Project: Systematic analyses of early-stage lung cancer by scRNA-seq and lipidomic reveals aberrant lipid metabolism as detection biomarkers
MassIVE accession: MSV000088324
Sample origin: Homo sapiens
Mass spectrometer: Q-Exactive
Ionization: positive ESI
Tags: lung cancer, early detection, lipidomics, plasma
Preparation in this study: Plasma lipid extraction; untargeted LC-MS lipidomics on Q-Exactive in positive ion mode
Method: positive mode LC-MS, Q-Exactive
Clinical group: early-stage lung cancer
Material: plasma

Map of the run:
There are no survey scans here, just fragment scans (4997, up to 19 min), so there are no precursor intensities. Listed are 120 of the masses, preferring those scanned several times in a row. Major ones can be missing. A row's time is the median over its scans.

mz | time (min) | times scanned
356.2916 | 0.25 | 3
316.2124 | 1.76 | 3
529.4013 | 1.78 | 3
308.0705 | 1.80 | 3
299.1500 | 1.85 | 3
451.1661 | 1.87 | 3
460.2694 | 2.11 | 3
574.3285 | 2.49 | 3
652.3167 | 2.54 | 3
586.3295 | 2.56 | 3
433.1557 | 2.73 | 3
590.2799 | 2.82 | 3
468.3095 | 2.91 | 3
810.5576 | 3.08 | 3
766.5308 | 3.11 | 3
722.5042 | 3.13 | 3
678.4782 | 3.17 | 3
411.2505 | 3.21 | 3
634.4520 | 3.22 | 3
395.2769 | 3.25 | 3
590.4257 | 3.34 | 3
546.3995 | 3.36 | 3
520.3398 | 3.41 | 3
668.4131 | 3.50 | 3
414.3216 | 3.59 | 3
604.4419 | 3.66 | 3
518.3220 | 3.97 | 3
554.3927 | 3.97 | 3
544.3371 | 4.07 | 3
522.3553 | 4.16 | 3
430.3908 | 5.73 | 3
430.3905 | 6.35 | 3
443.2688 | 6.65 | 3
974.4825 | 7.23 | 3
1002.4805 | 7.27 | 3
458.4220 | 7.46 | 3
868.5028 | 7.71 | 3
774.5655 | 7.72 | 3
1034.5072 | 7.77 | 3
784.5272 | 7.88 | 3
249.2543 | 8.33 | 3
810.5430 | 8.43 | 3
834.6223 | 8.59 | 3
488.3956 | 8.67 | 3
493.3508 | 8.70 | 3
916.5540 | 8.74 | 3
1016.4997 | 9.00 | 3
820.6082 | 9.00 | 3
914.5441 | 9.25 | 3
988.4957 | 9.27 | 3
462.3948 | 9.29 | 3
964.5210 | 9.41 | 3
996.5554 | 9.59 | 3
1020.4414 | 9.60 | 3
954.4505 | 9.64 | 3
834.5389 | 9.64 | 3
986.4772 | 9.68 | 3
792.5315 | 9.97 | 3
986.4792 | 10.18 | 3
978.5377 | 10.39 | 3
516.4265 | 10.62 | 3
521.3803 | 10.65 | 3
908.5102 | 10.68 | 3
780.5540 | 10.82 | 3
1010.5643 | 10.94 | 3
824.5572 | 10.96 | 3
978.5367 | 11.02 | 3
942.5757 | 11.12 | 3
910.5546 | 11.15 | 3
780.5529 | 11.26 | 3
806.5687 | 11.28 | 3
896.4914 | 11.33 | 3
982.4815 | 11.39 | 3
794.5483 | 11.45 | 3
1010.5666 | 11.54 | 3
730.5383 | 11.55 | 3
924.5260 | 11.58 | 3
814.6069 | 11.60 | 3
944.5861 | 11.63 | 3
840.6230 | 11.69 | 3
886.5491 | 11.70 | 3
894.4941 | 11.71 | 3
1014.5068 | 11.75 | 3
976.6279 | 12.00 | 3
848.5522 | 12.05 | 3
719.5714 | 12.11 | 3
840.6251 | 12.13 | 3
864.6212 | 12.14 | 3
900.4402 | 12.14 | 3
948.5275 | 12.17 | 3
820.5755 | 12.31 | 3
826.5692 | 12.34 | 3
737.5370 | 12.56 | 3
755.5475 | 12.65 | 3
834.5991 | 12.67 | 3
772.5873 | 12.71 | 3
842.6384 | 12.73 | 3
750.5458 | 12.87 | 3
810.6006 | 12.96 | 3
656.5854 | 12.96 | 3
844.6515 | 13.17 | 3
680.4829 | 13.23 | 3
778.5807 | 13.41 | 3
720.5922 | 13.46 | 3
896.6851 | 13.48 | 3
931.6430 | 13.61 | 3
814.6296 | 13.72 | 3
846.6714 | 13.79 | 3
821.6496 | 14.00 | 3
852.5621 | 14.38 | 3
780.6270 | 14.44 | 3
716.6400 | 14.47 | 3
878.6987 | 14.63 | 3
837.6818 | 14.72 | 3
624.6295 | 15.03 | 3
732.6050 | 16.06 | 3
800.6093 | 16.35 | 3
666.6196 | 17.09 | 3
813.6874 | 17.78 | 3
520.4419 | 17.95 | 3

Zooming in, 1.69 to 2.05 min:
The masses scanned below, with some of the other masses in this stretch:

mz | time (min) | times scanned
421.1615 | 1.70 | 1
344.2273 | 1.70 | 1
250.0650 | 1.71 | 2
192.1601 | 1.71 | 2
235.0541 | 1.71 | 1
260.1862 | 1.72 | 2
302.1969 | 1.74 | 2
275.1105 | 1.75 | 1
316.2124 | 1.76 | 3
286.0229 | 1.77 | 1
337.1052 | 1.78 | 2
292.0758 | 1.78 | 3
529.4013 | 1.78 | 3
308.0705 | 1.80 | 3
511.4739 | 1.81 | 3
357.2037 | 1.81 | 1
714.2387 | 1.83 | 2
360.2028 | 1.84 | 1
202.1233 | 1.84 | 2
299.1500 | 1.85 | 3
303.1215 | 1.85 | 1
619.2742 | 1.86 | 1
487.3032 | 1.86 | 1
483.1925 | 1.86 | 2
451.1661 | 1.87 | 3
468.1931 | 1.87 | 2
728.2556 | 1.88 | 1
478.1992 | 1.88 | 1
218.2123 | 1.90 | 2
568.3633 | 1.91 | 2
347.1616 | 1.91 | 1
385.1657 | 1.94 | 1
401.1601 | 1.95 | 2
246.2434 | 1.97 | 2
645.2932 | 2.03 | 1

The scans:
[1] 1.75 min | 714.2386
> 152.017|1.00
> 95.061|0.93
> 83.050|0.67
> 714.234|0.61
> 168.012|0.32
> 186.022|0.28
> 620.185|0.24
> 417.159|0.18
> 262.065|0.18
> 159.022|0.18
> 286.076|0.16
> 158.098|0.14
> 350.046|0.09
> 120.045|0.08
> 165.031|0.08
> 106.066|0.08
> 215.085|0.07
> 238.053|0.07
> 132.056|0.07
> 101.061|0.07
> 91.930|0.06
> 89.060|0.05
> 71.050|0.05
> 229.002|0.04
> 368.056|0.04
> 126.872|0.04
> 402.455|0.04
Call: Small ions: 158.098 C11H12N+, 106.066 C7H8N+, 95.061 C5H7N2+, 89.060 C4H9O2+. No formula scored well. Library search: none.

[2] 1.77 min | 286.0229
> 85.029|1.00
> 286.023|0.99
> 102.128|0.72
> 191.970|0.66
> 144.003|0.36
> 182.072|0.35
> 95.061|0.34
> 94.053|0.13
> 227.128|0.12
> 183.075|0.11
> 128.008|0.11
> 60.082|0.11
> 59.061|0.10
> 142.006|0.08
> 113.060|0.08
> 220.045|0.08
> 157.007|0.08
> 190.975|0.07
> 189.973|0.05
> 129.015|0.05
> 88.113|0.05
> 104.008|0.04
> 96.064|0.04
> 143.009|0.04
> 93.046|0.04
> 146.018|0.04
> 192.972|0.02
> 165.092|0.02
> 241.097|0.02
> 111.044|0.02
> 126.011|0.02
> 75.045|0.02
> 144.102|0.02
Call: Small ions: 95.061 C5H7N2+, 85.029 C4H5O2+, 60.082 C3H10N+, 59.061 C2H7N2+. Possible markers: 85.029 (the acylcarnitine marker). No formula scored well. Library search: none.

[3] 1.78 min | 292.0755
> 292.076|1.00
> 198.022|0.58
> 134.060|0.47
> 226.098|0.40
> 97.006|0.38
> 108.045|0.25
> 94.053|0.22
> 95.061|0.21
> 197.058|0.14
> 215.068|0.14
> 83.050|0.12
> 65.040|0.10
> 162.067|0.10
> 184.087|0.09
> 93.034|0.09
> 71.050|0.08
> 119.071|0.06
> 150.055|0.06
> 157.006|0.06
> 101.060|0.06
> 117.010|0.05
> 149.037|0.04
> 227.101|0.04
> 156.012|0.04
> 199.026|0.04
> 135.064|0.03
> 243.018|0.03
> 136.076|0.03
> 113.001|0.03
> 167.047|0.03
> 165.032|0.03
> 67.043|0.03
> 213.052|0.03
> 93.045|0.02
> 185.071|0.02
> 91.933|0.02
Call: Likely CC(=O)Nc1ccc(S(=O)(=O)Nc2ccccn2)cc1 (C13H13N3O3S, [M+H]+). Confidence 0.80. Class: Benzene and substituted derivatives.
Ranked candidates for C13H13N3O3S [M+H]+: CC(=O)Nc1ccc(S(=O)(=O)Nc2ccccn2)cc1: 0.80 | other: 0.20
Annotated peaks: 292.076 = precursor | 226.098 = C13H12N3O+ loss of H2O2S | 198.022 = C8H8NO3S+ loss of C5H6N2 | 184.087 = C11H10N3+ | 167.047 = C7H7N2O3+ | 162.067 = C8H8N3O+ | 157.006 = C5H5N2O2S+ | 156.012 = C6H6NO2S+ | 150.055 = C8H8NO2+ | 136.076 = C8H10NO+ | 134.060 = C8H8NO+ | 108.045 = C6H6NO+ | 101.060 = C5H9O2+ | 95.061 = C5H7N2+ | 94.053 = C5H6N2+• | 93.034 = C6H5O+ | 83.050 = C5H7O+ | 71.050 = C4H7O+ | 65.040 = C5H5+

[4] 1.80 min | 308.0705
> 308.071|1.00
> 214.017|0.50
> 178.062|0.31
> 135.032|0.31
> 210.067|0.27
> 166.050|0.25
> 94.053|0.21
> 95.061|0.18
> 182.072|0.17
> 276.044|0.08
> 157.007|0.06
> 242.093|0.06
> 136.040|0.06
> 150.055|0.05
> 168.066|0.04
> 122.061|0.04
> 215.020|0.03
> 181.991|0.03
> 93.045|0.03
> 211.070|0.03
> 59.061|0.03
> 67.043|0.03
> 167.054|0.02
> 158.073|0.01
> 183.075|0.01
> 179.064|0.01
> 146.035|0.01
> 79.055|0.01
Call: Likely methyl N-[4-(pyridin-2-ylsulfamoyl)phenyl]carbamate, COC(=O)Nc1ccc(S(=O)(=O)Nc2ccccn2)cc1 (C13H13N3O4S, [M+H]+). Confidence 0.74. Class: Benzene and substituted derivatives.
Ranked candidates for C13H13N3O4S [M+H]+: methyl N-[4-(pyridin-2-ylsulfamoyl)phenyl]carbamate, COC(=O)Nc1ccc(S(=O)(=O)Nc2ccccn2)cc1: 0.74 | other: 0.26
Annotated peaks: 308.071 = precursor | 276.044 = C12H10N3O3S+ loss of CH4O | 242.093 = C13H12N3O2+ loss of H2O2S | 214.017 = C8H8NO4S+ loss of C5H6N2 | 210.067 = C12H8N3O+ | 182.072 = C11H8N3+ | 181.991 = C7H4NO3S+ | 178.062 = C8H8N3O2+ | 168.066 = C8H10NO3+ | 166.050 = C8H8NO3+ | 157.007 = C5H5N2O2S+ | 150.055 = C8H8NO2+ | 136.040 = C7H6NO2+ | 135.032 = C7H5NO2+• | 122.061 = C7H8NO+ | 95.061 = C5H7N2+ | 94.053 = C5H6N2+• | 93.045 = C5H5N2+ | 59.061 = C2H7N2+

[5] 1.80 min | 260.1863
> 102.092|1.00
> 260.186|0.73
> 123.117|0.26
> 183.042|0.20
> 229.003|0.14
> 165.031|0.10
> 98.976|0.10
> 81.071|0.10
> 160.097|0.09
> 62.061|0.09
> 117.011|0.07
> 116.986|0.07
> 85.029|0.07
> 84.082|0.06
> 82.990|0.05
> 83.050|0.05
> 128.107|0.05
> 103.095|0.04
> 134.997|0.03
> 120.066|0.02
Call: Tentative composition C13H26NO4+. Confidence 0.53.
Annotated peaks: 260.186 = precursor | 160.097 = C7H14NO3+ | 128.107 = C7H14NO+ | 123.117 = C9H15+ | 102.092 = C5H12NO+ | 85.029 = C4H5O2+ | 84.082 = C5H10N+ | 83.050 = C5H7O+ | 81.071 = C6H9+ | 62.061 = C2H8NO+

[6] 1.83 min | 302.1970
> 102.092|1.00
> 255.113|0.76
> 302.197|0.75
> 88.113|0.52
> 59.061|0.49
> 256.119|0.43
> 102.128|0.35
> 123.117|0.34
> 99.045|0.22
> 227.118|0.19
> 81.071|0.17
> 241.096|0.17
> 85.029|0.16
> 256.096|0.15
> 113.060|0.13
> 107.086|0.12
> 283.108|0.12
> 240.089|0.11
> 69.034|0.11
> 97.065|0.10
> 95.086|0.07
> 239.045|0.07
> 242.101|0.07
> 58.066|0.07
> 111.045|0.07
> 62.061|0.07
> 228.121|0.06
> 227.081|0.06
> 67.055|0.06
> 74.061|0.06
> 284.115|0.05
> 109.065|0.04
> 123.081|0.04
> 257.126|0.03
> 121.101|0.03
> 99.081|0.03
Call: C15H28NO5+; most likely C15H27NO5 as [M+H]+. No structure assigned. A better scan would help confirm this. Confidence 0.71.
Annotated peaks: 302.197 = precursor | 123.117 = C9H15+ | 113.060 = C6H9O2+ | 111.045 = C6H7O2+ | 107.086 = C8H11+ | 102.128 = C6H16N+ | 102.092 = C5H12NO+ | 99.045 = C5H7O2+ | 97.065 = C6H9O+ | 95.086 = C7H11+ | 88.113 = C5H14N+ | 85.029 = C4H5O2+ | 81.071 = C6H9+ | 74.061 = C3H8NO+ | 69.034 = C4H5O+ | 67.055 = C5H7+ | 62.061 = C2H8NO+ | 58.066 = C3H8N+

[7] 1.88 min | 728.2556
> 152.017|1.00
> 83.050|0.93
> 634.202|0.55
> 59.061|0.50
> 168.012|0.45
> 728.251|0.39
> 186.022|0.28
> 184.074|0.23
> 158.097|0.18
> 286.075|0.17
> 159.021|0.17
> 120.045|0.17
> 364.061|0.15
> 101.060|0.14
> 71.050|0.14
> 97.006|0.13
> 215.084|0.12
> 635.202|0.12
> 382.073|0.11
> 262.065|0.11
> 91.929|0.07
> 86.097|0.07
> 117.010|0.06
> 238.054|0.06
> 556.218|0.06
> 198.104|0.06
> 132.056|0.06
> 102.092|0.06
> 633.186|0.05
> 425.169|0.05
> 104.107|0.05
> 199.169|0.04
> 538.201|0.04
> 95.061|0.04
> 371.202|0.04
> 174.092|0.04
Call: Small ions: 158.097 C11H12N+, 132.056 C7H6N3+, 86.097 C5H12N+, 71.050 C4H7O+, 59.061 C2H7N2+. No formula scored well. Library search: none.

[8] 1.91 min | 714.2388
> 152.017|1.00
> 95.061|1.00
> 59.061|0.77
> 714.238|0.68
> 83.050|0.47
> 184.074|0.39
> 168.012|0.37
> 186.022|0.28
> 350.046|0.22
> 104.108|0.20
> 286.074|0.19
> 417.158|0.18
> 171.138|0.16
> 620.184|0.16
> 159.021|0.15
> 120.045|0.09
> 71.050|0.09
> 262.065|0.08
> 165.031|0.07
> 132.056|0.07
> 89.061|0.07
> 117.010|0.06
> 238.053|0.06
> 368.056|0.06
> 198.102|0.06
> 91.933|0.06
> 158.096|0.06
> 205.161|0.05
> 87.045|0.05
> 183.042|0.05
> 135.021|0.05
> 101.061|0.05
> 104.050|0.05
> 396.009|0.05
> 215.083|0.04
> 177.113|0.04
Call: Small ions: 132.056 C7H6N3+, 104.108 C5H14NO+, 95.061 C5H7N2+, 89.061 C4H9O2+, 87.045 C4H7O2+, 71.050 C4H7O+, 59.061 C2H7N2+. Possible markers: 104.108 (choline). No formula scored well. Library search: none.

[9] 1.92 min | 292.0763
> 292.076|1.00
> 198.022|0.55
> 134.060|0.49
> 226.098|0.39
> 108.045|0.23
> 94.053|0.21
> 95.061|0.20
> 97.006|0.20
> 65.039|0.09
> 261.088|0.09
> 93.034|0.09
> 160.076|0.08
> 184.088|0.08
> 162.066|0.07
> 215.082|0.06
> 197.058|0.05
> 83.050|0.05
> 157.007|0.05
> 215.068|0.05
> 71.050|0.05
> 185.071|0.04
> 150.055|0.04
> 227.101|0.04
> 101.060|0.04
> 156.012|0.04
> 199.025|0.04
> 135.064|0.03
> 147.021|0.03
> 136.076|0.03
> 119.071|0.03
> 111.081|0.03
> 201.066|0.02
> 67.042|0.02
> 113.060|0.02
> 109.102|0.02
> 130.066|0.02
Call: Likely CC(=O)Nc1ccc(S(=O)(=O)Nc2ccccn2)cc1 (C13H13N3O3S, [M+H]+). Confidence 0.80. Class: Benzene and substituted derivatives.
Ranked candidates for C13H13N3O3S [M+H]+: CC(=O)Nc1ccc(S(=O)(=O)Nc2ccccn2)cc1: 0.80 | other: 0.20
Annotated peaks: 292.076 = precursor | 226.098 = C13H12N3O+ loss of H2O2S | 215.082 = C12H11N2O2+ loss of CH3NOS | 201.066 = C11H9N2O2+ loss of C2H5NOS | 198.022 = C8H8NO3S+ loss of C5H6N2 | 185.071 = C11H9N2O+ | 184.088 = C11H10N3+ | 162.066 = C8H8N3O+ | 160.076 = C10H10NO+ | 157.007 = C5H5N2O2S+ | 156.012 = C6H6NO2S+ | 150.055 = C8H8NO2+ | 136.076 = C8H10NO+ | 134.060 = C8H8NO+ | 113.060 = C6H9O2+ | 111.081 = C7H11O+ | 108.045 = C6H6NO+ | 101.060 = C5H9O2+ | 95.061 = C5H7N2+ | 94.053 = C5H6N2+• | 93.034 = C6H5O+ | 83.050 = C5H7O+ | 71.050 = C4H7O+ | 65.039 = C5H5+

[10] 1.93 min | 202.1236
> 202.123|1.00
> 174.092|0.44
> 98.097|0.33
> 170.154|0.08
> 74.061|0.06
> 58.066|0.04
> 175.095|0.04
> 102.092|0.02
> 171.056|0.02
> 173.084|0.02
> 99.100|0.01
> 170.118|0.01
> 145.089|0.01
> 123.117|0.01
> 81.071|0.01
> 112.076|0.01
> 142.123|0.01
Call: Tentative composition C13H16NO+. A better scan would help confirm this. Confidence 0.71.
Ranked candidates for C13H15NO [M+H]+: 6-ethoxy-2,4-dimethylquinoline, CCOc1ccc2nc(C)cc(C)c2c1: 0.21 | other: 0.79
Annotated peaks: 202.123 = precursor | 174.092 = C11H12NO+ loss of C2H4 | 102.092 = C5H12NO+ | 98.097 = C6H12N+ | 74.061 = C3H8NO+ | 58.066 = C3H8N+

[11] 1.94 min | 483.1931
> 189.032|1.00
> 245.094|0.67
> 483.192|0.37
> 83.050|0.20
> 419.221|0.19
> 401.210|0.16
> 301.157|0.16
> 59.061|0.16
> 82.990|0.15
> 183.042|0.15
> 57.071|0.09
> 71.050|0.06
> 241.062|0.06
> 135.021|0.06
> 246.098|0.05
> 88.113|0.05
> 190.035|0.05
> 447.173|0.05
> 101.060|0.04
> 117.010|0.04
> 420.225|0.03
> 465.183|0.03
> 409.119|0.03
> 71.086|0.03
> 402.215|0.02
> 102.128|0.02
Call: Reads as metal adduct ion. Confidence 0.58.

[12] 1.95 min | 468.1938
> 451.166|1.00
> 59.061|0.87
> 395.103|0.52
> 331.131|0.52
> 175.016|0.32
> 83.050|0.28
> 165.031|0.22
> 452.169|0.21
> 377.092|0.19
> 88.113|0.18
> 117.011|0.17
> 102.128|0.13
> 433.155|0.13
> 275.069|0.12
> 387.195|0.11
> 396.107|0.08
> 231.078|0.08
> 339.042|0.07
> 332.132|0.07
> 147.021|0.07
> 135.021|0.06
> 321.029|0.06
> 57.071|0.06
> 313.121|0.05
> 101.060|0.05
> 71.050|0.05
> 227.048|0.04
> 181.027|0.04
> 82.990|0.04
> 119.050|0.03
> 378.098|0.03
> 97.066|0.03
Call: Small ions: 102.128 C6H16N+, 88.113 C5H14N+, 83.050 C5H7O+, 59.061 C2H7N2+, 57.071 C4H9+. No formula scored well. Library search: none.

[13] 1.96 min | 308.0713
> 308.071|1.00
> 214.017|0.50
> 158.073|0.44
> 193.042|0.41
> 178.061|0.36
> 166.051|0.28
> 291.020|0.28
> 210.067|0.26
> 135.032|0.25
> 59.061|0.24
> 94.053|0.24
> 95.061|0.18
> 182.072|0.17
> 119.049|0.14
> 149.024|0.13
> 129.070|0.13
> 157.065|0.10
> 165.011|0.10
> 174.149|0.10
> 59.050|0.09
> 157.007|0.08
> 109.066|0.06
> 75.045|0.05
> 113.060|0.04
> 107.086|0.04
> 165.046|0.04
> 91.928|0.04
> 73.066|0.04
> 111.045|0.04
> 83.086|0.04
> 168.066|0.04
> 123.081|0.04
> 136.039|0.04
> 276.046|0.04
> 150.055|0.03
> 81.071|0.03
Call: [M+H]+ of C13H13N3O4S; best candidate, uncertain: methyl N-[4-(pyridin-2-ylsulfamoyl)phenyl]carbamate, COC(=O)Nc1ccc(S(=O)(=O)Nc2ccccn2)cc1. A better scan would help confirm this. Confidence 0.63.
Ranked candidates for C13H13N3O4S [M+H]+: methyl N-[4-(pyridin-2-ylsulfamoyl)phenyl]carbamate, COC(=O)Nc1ccc(S(=O)(=O)Nc2ccccn2)cc1: 0.63 | other: 0.37
Annotated peaks: 308.071 = precursor | 276.046 = C12H10N3O3S+ loss of CH4O | 214.017 = C8H8NO4S+ loss of C5H6N2 | 210.067 = C12H8N3O+ | 182.072 = C11H8N3+ | 178.061 = C8H8N3O2+ | 168.066 = C8H10NO3+ | 166.051 = C8H8NO3+ | 158.073 = C9H8N3+ | 157.065 = C11H9O+ | 157.007 = C5H5N2O2S+ | 150.055 = C8H8NO2+ | 149.024 = C8H5O3+ | 136.039 = C7H6NO2+ | 135.032 = C7H5NO2+• | 129.070 = C10H9+ | 123.081 = C8H11O+ | 119.049 = C8H7O+ | 113.060 = C6H9O2+ | 111.045 = C6H7O2+ | 109.066 = C7H9O+ | 107.086 = C8H11+ | 95.061 = C5H7N2+ | 94.053 = C5H6N2+• | 81.071 = C6H9+ | 75.045 = C3H7O2+ | 73.066 = C4H9O+ | 59.061 = C2H7N2+ | 59.050 = C3H7O+

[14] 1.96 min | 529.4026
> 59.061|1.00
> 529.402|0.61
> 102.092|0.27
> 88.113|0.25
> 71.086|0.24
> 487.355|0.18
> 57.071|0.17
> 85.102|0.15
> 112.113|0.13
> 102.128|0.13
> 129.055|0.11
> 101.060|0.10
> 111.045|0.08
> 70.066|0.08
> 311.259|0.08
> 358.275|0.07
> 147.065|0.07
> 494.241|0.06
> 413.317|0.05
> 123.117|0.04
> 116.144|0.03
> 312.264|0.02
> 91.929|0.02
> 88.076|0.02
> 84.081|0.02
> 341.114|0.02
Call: C32H53N2O4+; most likely C32H53N2O4 as [M]+. No structure assigned. Confidence 0.83. Class: Steroids and steroid derivatives.
Annotated peaks: 529.402 = precursor | 487.355 = C29H47N2O4+ loss of C3H6 | 413.317 = C26H41N2O2+ | 358.275 = C23H36NO2+ | 311.259 = C19H35O3+ | 147.065 = C6H11O4+ | 129.055 = C6H9O3+ | 112.113 = C7H14N+ | 111.045 = C6H7O2+ | 102.128 = C6H16N+ | 102.092 = C5H12NO+ | 101.060 = C5H9O2+ | 88.113 = C5H14N+ | 85.102 = C6H13+ | 71.086 = C5H11+ | 70.066 = C4H8N+ | 59.061 = C2H7N2+ | 57.071 = C4H9+

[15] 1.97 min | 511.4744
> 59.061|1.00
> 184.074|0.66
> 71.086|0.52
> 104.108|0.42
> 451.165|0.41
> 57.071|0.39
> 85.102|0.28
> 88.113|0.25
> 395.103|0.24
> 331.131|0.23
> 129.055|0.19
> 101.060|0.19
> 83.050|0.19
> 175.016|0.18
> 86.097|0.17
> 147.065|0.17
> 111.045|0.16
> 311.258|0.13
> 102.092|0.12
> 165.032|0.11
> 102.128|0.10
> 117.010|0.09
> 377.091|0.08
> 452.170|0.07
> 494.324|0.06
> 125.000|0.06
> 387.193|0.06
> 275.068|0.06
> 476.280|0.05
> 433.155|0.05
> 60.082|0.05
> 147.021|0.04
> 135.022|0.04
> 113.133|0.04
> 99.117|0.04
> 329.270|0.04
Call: Small ions: 104.108 C5H14NO+, 102.128 C6H16N+, 88.113 C5H14N+, 86.097 C5H12N+, 85.102 C6H13+, 71.086 C5H11+, 59.061 C2H7N2+, 57.071 C4H9+. Possible markers: 104.108 (choline). No formula scored well. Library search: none.

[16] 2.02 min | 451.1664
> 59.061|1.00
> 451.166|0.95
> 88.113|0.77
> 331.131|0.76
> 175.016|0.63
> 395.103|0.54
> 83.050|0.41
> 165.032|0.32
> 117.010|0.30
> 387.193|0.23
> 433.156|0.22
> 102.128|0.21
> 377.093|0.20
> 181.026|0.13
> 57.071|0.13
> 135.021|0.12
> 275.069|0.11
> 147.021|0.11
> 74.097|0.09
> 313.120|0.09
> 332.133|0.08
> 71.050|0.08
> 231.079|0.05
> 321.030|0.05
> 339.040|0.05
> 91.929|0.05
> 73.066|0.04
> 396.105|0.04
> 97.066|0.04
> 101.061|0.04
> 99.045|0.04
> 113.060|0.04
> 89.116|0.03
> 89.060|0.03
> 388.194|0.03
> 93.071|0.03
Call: Neutral losses: H2O to 433.156. Small ions: 102.128 C6H16N+, 88.113 C5H14N+, 74.097 C4H12N+, 71.050 C4H7O+, 59.061 C2H7N2+, 57.071 C4H9+. Ranked ion formulas (unconfirmed): C21H28N2O7P+, score 0.10. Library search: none.

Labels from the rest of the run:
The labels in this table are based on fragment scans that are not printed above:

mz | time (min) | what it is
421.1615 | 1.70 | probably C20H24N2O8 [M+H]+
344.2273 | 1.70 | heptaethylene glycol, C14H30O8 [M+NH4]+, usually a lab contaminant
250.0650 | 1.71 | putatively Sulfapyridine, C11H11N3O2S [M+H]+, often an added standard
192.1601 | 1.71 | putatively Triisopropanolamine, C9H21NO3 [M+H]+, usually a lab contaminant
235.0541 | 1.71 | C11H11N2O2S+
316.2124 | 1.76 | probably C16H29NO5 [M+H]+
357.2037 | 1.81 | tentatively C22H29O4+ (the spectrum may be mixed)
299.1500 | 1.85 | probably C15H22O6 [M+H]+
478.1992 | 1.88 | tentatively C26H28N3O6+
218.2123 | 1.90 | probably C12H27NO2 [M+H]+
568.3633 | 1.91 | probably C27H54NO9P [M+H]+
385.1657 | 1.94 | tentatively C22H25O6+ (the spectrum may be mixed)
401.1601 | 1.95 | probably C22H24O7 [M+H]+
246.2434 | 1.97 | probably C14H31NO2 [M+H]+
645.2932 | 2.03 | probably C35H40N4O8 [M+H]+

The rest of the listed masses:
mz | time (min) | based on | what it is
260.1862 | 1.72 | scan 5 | tentatively C13H26NO4+
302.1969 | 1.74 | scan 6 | probably C15H27NO5 [M+H]+
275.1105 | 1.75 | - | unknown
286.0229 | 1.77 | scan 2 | unknown
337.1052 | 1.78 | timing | probably [M+K]+ of the molecule that gives 299.1500 (C15H22O6)
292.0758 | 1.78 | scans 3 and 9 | likely CC(=O)Nc1ccc(S(=O)(=O)Nc2ccccn2)cc1, C13H13N3O3S [M+H]+
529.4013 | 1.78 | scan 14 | probably C32H53N2O4 [M]+
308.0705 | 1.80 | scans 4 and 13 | likely methyl N-[4-(pyridin-2-ylsulfamoyl)phenyl]carbamate, C13H13N3O4S [M+H]+
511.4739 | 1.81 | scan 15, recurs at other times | unknown (perhaps background, or a peak's tail)
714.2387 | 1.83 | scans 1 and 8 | unknown
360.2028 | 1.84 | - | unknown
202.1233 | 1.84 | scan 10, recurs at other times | tentatively C13H16NO+ (perhaps background, or a peak's tail)
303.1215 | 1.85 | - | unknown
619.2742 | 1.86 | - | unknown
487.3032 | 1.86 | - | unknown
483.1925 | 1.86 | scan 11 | probably a metal adduct ion
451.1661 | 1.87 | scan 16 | unknown
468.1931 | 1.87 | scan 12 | unknown
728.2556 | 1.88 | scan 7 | unknown
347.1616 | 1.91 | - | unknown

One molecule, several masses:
- At 1.85 min, 2 masses probably come from one molecule, C15H22O6: 299.1500 [M+H]+ and 337.1052 [M+K]+.